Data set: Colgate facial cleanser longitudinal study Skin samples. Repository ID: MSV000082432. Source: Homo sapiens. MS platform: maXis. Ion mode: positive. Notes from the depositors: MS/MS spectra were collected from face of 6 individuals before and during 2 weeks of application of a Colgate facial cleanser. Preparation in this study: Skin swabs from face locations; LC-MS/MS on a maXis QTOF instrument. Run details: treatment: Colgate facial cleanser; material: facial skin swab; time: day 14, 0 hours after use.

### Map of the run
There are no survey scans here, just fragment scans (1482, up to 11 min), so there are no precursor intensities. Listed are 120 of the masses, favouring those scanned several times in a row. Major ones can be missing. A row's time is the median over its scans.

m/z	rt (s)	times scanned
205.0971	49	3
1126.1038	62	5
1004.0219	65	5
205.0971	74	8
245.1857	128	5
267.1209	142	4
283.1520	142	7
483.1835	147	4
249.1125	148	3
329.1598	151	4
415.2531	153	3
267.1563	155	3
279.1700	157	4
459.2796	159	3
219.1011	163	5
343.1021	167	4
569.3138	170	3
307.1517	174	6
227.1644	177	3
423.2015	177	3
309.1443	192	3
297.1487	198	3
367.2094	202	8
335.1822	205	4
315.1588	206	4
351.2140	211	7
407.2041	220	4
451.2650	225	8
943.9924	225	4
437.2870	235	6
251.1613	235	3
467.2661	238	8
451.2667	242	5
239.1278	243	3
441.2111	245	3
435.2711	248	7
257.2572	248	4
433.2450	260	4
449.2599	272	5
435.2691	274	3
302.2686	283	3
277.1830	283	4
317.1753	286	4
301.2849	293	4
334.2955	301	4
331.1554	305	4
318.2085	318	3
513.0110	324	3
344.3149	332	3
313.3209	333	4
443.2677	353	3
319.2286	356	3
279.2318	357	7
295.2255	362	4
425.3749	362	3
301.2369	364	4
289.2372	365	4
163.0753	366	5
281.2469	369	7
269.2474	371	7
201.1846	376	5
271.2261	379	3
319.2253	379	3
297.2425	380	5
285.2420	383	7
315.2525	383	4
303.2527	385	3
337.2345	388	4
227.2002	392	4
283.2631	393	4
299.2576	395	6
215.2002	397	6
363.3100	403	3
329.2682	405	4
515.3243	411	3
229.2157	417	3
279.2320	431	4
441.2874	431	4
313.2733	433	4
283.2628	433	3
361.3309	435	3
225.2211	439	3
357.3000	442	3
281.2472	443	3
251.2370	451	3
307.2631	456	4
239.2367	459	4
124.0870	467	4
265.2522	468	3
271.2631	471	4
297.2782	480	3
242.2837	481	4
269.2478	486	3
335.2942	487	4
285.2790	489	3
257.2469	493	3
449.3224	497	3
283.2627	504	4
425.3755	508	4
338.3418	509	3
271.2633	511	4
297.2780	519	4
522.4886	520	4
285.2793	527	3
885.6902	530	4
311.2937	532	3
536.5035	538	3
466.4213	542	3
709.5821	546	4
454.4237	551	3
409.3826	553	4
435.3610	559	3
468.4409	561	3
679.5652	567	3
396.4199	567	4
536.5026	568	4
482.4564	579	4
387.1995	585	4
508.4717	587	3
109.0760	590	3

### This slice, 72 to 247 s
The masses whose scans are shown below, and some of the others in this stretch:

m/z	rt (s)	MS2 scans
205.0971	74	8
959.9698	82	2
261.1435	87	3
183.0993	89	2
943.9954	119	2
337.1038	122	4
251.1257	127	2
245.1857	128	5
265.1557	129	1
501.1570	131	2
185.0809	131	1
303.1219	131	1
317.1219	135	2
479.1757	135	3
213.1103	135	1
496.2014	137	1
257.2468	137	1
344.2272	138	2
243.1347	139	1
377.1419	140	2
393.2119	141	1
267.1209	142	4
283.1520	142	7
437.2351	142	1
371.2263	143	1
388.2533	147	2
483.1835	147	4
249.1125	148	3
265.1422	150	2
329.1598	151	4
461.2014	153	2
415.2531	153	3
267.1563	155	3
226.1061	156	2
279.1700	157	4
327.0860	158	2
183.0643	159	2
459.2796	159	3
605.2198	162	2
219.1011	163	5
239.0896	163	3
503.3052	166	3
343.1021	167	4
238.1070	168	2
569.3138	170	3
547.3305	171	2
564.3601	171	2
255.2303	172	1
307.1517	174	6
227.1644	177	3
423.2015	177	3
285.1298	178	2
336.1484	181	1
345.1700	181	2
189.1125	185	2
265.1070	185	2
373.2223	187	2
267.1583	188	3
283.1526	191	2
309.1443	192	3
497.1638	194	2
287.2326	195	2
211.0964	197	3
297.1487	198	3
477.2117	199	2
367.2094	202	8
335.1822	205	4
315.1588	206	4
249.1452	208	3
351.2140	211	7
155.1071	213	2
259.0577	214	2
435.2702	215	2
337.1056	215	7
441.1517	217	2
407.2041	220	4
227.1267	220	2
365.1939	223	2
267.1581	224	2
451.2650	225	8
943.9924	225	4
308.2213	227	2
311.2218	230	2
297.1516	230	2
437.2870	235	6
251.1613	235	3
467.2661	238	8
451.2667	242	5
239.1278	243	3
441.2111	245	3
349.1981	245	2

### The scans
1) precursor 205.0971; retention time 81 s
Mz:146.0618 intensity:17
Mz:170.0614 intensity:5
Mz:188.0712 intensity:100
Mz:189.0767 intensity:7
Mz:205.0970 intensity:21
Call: [M+H]+, C11H12N2O2, c1[nH]c2ccccc2c1CC(N)C(=O)O, Tryptophan [level 2] Alternative with the same formula: O=C(O)CNCc1c[nH]c2ccccc12.

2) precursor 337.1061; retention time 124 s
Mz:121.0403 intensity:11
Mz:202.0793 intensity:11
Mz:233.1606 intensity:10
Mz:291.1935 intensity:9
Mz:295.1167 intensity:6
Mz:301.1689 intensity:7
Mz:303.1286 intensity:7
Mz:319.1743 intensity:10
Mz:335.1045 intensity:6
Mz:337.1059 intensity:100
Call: Best ion formula, uncertain: C18H18NaO5+. Another ion of the same compound would help confirm this.

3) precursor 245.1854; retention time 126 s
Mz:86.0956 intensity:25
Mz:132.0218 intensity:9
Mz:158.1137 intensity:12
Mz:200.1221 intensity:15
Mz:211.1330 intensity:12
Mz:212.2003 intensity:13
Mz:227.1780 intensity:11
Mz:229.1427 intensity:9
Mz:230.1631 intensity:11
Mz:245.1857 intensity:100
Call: Best ion formula, uncertain: C12H25N2O3+.

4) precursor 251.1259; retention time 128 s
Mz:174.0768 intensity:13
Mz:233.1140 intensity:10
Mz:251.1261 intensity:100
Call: Precursor loses H2O to 233.1140. Ion formula C12H20NaO4+; adduct and structure open. This scan alone may not settle the call.

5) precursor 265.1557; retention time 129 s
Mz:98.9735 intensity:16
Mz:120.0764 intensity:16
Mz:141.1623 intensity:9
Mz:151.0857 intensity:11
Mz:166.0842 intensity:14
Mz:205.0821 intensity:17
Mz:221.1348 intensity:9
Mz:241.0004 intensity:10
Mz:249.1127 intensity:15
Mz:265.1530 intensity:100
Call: Best ion formula, uncertain: C14H21N2O3+. This scan alone may not settle the call.

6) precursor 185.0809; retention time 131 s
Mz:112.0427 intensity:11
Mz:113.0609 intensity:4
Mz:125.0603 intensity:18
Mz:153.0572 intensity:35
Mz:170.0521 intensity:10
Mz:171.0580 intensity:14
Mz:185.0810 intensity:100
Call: Precursor loses C2H4O2 to 125.0603. C9H13O4+; most likely C9H12O4 as [M+H]+. No structure assigned.

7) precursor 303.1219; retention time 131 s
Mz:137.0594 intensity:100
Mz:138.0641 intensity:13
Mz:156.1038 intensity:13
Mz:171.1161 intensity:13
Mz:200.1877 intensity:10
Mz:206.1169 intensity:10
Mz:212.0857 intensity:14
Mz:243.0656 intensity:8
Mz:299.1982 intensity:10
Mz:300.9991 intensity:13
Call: Best ion formula, uncertain: C17H19O5+.
Chance of each structure for C17H18O5 [M+H]+:
Griffithane D, COC1=CC(=O)C(CCCc2ccc(O)c(OC)c2)=CC1=O (0.12)
something else (0.88)

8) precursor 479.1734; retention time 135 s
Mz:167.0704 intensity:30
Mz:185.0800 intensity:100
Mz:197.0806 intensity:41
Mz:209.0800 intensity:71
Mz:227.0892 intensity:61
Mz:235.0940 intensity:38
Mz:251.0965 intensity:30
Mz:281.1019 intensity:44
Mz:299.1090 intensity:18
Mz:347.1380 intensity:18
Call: Precursor loses C6H12O6 to 299.1090. C20H31O13+; most likely C20H30O13 as [M+H]+. No structure assigned.
Chance of each structure for C20H30O13 [M+H]+:
Kelampayoside A, COc1cc(OC2OC(COC3OCC(O)(CO)C3O)C(O)C(O)C2O)cc(OC)c1OC (0.10)
COc1cc(OC2OC(COC3OCC(O)C(O)C3O)C(O)C(O)C2O)cc(OC)c1OC (0.06)
something else (0.84)

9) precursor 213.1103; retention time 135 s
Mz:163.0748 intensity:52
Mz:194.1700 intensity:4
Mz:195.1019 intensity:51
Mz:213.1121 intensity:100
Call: Ion formula C11H17O4+; adduct and structure open. This scan alone may not settle the call.
Chance of each structure for C11H16O4 [M+H]+:
4-(3-hydroxypropyl)-2,6-dimethoxyphenol, COc1cc(CCCO)cc(OC)c1O (0.14)
Xylapyrone C, COc1cc(CCCCCO)oc(=O)c1 (0.04)
CCC(O)c1cc(OC)c(O)c(OC)c1 (0.03)
something else (0.79)

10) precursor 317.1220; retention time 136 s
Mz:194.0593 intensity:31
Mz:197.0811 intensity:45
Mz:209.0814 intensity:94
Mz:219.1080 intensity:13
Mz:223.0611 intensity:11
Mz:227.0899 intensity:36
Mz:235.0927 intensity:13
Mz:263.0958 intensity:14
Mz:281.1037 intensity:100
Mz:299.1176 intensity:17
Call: Peaks explained: 281.1037 C14H17O6+, 209.0814 C11H13O4+, 197.0811 C10H13O4+. C14H21O8+; most likely C14H20O8 as [M+H]+. No structure assigned.

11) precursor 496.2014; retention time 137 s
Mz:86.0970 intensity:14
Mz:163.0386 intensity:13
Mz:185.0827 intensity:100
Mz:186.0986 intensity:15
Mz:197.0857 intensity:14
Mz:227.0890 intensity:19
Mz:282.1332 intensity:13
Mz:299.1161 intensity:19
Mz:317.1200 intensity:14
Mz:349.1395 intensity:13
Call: Comes out with scan 8, and the two masses fit one molecule, C20H30O13, as [M+H]+ there and [M+NH4]+ here. So this ion is probably C20H34NO13+.

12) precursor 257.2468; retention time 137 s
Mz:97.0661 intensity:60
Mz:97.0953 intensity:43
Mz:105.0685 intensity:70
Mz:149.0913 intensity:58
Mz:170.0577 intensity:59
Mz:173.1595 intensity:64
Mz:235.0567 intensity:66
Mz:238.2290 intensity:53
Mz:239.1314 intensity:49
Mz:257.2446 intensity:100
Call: Best ion formula, uncertain: C16H33O2+.

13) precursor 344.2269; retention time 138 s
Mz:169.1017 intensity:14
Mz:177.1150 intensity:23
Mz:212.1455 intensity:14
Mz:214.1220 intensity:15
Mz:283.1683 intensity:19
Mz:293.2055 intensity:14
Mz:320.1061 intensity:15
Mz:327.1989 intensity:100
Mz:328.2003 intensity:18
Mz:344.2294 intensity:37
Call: Precursor loses NH3 to 327.1989. Best ion formula, uncertain: C14H34NO8+. This scan alone may not settle the call.

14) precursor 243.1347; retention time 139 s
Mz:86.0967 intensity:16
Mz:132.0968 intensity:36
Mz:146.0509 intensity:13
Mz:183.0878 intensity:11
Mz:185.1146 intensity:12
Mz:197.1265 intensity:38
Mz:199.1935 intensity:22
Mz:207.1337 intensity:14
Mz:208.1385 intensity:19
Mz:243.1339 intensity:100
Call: Fragments: 197.1265 C10H17N2O2+, 86.0967 C5H12N+. Best ion formula, uncertain: C11H19N2O4+.

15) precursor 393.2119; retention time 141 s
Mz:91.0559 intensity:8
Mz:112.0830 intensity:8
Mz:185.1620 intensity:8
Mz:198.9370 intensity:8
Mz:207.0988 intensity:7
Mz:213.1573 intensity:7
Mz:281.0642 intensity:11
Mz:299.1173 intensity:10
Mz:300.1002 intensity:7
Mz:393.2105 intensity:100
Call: Ion formula C16H34NaO9+; adduct and structure open. Another ion of the same compound would help confirm this.

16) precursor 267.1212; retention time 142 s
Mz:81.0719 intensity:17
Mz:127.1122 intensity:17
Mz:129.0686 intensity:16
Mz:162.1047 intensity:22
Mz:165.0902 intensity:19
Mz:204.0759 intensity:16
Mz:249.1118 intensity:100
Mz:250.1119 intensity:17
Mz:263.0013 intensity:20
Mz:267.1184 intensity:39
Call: Precursor loses H2O to 249.1118. Ion formula C14H19O5+; adduct and structure open. This scan alone may not settle the call.

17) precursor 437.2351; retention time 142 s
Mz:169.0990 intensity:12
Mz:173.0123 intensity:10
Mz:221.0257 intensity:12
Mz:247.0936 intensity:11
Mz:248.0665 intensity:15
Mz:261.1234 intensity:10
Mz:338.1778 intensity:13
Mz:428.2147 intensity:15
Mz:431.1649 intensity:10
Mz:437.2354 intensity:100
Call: Ion formula C18H38NaO10+; adduct and structure open. Another ion of the same compound would help confirm this.

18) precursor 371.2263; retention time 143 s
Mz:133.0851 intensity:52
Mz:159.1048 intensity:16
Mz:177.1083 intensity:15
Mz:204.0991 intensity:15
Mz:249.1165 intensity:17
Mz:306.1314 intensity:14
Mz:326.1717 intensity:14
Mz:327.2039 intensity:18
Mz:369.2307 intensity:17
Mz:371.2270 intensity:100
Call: Ion formula C16H35O9+; adduct and structure open. This scan alone may not settle the call.

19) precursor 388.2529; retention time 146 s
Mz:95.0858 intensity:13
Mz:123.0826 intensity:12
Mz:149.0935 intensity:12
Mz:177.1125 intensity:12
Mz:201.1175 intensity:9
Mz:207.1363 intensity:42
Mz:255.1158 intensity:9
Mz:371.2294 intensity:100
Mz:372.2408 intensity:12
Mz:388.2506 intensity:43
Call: Likely Octaethylene glycol, OCCOCCOCCOCCOCCOCCOCCOCCO (C16H34O9, [M+NH4]+). Class: Organooxygen compounds. This scan alone may not settle the call.
Chance of each structure for C16H34O9 [M+NH4]+:
Octaethylene glycol, OCCOCCOCCOCCOCCOCCOCCOCCO (0.85)
something else (0.15)

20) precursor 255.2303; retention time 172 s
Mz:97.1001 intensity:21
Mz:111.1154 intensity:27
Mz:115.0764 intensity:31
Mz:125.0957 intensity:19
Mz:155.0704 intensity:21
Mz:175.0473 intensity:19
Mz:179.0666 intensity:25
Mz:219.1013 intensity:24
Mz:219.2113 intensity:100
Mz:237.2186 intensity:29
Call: C16H31O2+; most likely C16H30O2 as [M+H]+. No structure assigned. Class: Lactones.
Chance of each structure for C16H30O2 [M+H]+:
5-Dodecyldihydro-2(3H)-furanone, CCCCCCCCCCCCC1CCC(=O)O1 (0.12)
5-hexadecanolide, CCCCCCCCCCCC1CCCC(=O)O1 (0.07)
16-Hexadecanolide, O=C1CCCCCCCCCCCCCCCO1 (0.03)
something else (0.78)

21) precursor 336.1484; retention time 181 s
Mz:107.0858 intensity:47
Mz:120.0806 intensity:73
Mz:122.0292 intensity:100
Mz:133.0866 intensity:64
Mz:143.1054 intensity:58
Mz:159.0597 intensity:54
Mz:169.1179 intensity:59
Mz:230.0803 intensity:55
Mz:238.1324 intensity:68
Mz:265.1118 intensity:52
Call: Fragments with one fitting formula: 120.0806 C8H10N+, 107.0858 C8H11+. Possible markers: 120.0806 (phenylalanine immonium).

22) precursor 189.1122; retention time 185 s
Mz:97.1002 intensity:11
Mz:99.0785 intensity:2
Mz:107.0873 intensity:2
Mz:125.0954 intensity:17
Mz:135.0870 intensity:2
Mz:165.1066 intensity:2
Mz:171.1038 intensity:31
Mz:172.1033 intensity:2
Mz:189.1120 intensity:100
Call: Peaks explained: 125.0954 C8H13O+, 97.1002 C7H13+. Azelaic acid, C9H16O4, [M+H]+, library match (level 2). SMILES O=C(O)CCCCCCCC(=O)O Shorthand FA 9:1;O2. (Lipids and lipid-like molecules > Fatty Acyls)

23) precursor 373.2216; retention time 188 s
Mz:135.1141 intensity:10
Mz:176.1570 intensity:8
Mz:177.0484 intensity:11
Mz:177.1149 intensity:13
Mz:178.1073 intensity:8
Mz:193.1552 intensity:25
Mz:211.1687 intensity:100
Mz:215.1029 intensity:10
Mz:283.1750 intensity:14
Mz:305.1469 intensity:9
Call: C19H33O7+; most likely C19H32O7 as [M+H]+. No structure assigned.

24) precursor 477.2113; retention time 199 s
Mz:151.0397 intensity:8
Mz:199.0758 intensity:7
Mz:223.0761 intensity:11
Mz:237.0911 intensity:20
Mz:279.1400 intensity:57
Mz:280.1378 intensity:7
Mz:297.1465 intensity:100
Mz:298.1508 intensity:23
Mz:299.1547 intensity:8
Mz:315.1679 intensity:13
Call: C25H33O9+; most likely C25H32O9 as [M+H]+. No structure assigned.

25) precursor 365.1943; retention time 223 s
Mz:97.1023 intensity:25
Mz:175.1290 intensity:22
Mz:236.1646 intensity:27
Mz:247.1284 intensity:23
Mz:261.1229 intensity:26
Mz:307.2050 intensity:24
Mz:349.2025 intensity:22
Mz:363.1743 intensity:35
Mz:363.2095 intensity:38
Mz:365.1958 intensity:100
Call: Best ion formula, uncertain: C20H29O6+. This scan alone may not settle the call. Much of the strong signal is not assigned to this ion.

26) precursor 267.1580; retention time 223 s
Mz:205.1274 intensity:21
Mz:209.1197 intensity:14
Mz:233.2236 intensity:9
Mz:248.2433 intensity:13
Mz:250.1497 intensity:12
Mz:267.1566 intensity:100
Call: Best ion formula, uncertain: C15H23O4+. This scan alone may not settle the call.

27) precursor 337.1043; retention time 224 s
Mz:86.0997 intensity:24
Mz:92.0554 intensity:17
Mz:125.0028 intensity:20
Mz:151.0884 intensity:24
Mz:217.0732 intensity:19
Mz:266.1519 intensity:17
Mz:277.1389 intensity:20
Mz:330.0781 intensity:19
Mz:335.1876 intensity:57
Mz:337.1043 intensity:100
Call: Best ion formula, uncertain: C18H18NaO5+. Another ion of the same compound would help confirm this. Much of the strong signal is not assigned to this ion.

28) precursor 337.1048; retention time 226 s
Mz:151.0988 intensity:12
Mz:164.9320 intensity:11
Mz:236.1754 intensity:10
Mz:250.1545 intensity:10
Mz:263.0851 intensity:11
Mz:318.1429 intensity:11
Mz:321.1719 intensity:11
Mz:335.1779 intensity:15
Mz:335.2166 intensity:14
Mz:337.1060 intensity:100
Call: Best ion formula, uncertain: C18H18NaO5+. Another ion of the same compound would help confirm this.

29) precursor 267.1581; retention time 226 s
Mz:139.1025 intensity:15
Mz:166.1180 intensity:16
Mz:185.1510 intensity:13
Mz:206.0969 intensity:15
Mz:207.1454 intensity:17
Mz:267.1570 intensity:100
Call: Best ion formula, uncertain: C15H23O4+. This scan alone may not settle the call.

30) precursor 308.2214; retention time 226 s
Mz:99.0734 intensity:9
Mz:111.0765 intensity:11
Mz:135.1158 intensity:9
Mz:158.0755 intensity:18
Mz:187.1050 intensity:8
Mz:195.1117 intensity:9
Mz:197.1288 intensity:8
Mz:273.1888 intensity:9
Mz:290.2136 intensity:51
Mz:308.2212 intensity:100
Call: Best ion formula, uncertain: C18H30NO3+.

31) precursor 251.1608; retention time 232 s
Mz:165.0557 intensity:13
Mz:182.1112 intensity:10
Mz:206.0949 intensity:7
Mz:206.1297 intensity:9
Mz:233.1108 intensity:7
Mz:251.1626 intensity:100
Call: Ion formula C13H24NaO3+; adduct and structure open. This scan alone may not settle the call.

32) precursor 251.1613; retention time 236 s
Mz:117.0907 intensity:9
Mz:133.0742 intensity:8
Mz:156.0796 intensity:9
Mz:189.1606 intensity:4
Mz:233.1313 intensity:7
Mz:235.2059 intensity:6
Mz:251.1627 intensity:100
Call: Ion formula C13H24NaO3+; adduct and structure open. This scan alone may not settle the call.

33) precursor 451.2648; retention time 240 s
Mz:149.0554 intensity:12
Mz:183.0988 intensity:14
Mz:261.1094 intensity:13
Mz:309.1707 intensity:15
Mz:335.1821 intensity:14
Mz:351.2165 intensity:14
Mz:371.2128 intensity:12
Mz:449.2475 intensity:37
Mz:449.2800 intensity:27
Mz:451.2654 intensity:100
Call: No confident match or formula.

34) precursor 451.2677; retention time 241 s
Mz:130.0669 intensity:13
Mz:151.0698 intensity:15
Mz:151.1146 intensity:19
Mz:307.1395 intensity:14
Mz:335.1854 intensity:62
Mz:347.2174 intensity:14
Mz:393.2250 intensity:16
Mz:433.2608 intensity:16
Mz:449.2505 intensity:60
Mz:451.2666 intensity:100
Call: Unknown.

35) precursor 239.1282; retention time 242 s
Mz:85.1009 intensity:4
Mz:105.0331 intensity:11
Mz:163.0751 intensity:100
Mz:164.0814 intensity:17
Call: Fragments: 163.0751 C10H11O2+, 105.0331 C7H5O+. C13H19O4+; most likely C13H18O4 as [M+H]+. No structure assigned.

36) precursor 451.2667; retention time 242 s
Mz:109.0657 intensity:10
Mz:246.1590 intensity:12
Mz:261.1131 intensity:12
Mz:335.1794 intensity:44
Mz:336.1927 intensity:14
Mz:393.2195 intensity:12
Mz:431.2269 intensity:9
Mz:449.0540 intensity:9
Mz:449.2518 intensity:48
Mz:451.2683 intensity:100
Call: Fragments with one fitting formula: 109.0657 C7H9O+.

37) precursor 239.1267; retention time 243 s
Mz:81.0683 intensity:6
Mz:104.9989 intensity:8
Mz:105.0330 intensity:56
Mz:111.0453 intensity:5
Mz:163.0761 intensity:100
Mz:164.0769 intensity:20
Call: C13H19O4+; most likely C13H18O4 as [M+H]+. No structure assigned. Class: Benzene and substituted derivatives. This scan alone may not settle the call.
Chance of each structure for C13H18O4 [M+H]+:
1-(2-hydroxypropoxy)propan-2-yl benzoate, CC(O)COCC(C)OC(=O)c1ccccc1 (0.17)
1-(1-hydroxypropan-2-yloxy)propan-2-yl benzoate, CC(CO)OCC(C)OC(=O)c1ccccc1 (0.08)
2-(2-hydroxypropoxy)propyl benzoate, CC(O)COC(C)COC(=O)c1ccccc1 (0.08)
3-(3-hydroxypropoxy)propyl benzoate, O=C(OCCCOCCCO)c1ccccc1 (0.05)
2-(1-hydroxypropan-2-yloxy)propyl benzoate, CC(CO)OC(C)COC(=O)c1ccccc1 (0.04)
something else (0.58)

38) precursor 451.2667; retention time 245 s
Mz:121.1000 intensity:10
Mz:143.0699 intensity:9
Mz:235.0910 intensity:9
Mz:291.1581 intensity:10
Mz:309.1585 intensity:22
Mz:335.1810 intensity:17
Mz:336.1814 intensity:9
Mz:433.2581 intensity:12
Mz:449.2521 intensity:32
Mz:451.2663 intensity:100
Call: Precursor loses H2O to 433.2581. Best ion formula, uncertain: C23H40NaO7+. This spectrum alone may not be enough to confirm it.

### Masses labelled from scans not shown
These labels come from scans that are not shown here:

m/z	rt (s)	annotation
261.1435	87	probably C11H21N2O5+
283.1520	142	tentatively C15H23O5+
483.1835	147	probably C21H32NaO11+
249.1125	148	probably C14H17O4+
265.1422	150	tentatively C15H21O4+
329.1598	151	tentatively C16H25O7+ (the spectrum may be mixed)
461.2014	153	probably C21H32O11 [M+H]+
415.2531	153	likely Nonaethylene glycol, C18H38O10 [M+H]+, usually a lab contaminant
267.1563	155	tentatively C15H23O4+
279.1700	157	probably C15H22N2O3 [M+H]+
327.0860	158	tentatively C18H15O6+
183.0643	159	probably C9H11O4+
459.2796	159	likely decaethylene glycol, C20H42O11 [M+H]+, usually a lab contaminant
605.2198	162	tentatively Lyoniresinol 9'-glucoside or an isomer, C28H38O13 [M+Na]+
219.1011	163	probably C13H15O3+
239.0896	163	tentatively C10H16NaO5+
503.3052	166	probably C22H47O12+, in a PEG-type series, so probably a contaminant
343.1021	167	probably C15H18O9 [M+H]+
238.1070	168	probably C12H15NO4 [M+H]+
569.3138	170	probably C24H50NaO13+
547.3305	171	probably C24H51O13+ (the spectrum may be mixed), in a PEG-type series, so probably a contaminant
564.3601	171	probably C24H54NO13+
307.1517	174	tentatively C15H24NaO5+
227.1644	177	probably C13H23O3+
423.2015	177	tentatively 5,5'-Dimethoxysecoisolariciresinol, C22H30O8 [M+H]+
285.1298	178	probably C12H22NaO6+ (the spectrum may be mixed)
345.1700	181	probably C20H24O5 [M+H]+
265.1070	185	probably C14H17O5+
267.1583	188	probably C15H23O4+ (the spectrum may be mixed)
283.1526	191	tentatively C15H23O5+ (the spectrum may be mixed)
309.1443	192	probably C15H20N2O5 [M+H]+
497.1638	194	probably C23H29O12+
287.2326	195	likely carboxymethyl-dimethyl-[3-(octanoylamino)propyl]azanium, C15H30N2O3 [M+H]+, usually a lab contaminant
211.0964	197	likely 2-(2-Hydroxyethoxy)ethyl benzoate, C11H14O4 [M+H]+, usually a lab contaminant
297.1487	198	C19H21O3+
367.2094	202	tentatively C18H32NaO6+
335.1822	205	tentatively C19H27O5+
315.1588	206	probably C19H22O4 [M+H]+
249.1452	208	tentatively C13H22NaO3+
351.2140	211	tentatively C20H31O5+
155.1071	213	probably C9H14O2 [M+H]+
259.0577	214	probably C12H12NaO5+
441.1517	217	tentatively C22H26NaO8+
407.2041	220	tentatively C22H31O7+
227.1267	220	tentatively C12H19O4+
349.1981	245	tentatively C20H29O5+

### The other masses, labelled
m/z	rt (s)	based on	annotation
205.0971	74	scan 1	putatively Tryptophan or an isomer, C11H12N2O2 [M+H]+
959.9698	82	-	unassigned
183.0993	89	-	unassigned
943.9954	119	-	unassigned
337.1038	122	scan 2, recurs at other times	tentatively C18H18NaO5+ (perhaps background, or a peak's tail)
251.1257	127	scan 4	probably C12H20NaO4+
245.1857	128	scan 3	tentatively C12H25N2O3+
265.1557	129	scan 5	tentatively C14H21N2O3+
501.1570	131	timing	probably [M+Na]+ of the molecule that gives 479.1757 (C20H30O13)
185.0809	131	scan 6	probably C9H12O4 [M+H]+
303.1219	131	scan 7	tentatively C17H19O5+
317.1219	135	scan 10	probably C14H20O8 [M+H]+
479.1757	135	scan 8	probably C20H30O13 [M+H]+
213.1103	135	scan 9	probably C11H17O4+
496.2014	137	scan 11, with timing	probably [M+NH4]+ of the molecule that gives 479.1757 (C20H30O13)
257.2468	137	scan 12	tentatively C16H33O2+
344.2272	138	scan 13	tentatively C14H34NO8+
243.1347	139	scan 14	tentatively C11H19N2O4+
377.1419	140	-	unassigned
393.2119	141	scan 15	probably C16H34NaO9+
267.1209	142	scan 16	probably C14H19O5+
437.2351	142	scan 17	probably C18H38NaO10+
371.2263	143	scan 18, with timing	probably [M+H]+ of the molecule that gives 388.2533 (likely Octaethylene glycol), usually a lab contaminant
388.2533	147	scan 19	likely Octaethylene glycol, C16H34O9 [M+NH4]+, usually a lab contaminant
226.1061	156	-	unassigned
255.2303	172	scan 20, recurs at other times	probably C16H30O2 [M+H]+ (perhaps background, or a peak's tail)
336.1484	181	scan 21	unassigned
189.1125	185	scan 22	putatively Azelaic acid, C9H16O4 [M+H]+
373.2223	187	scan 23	probably C19H32O7 [M+H]+
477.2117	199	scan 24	probably C25H32O9 [M+H]+
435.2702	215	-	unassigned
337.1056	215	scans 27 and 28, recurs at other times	tentatively C18H18NaO5+ (the spectrum may be mixed) (perhaps background, or a peak's tail)
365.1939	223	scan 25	tentatively C20H29O6+ (the spectrum may be mixed)
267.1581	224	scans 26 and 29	tentatively C15H23O4+
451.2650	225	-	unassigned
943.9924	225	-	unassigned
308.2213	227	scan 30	tentatively C18H30NO3+
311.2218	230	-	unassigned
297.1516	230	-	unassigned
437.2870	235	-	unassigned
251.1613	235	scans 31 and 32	probably C13H24NaO3+
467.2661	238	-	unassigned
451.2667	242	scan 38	tentatively C23H40NaO7+
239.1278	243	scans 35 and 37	probably C13H18O4 [M+H]+
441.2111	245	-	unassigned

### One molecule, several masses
- At 135 s, 3 masses probably come from one molecule, C20H30O13: 479.1757 [M+H]+, 501.1570 [M+Na]+ and 496.2014 [M+NH4]+.
- At 147 s, 2 masses probably come from one molecule, likely Octaethylene glycol (C16H34O9), usually a lab contaminant: 388.2533 [M+NH4]+ and 371.2263 [M+H]+.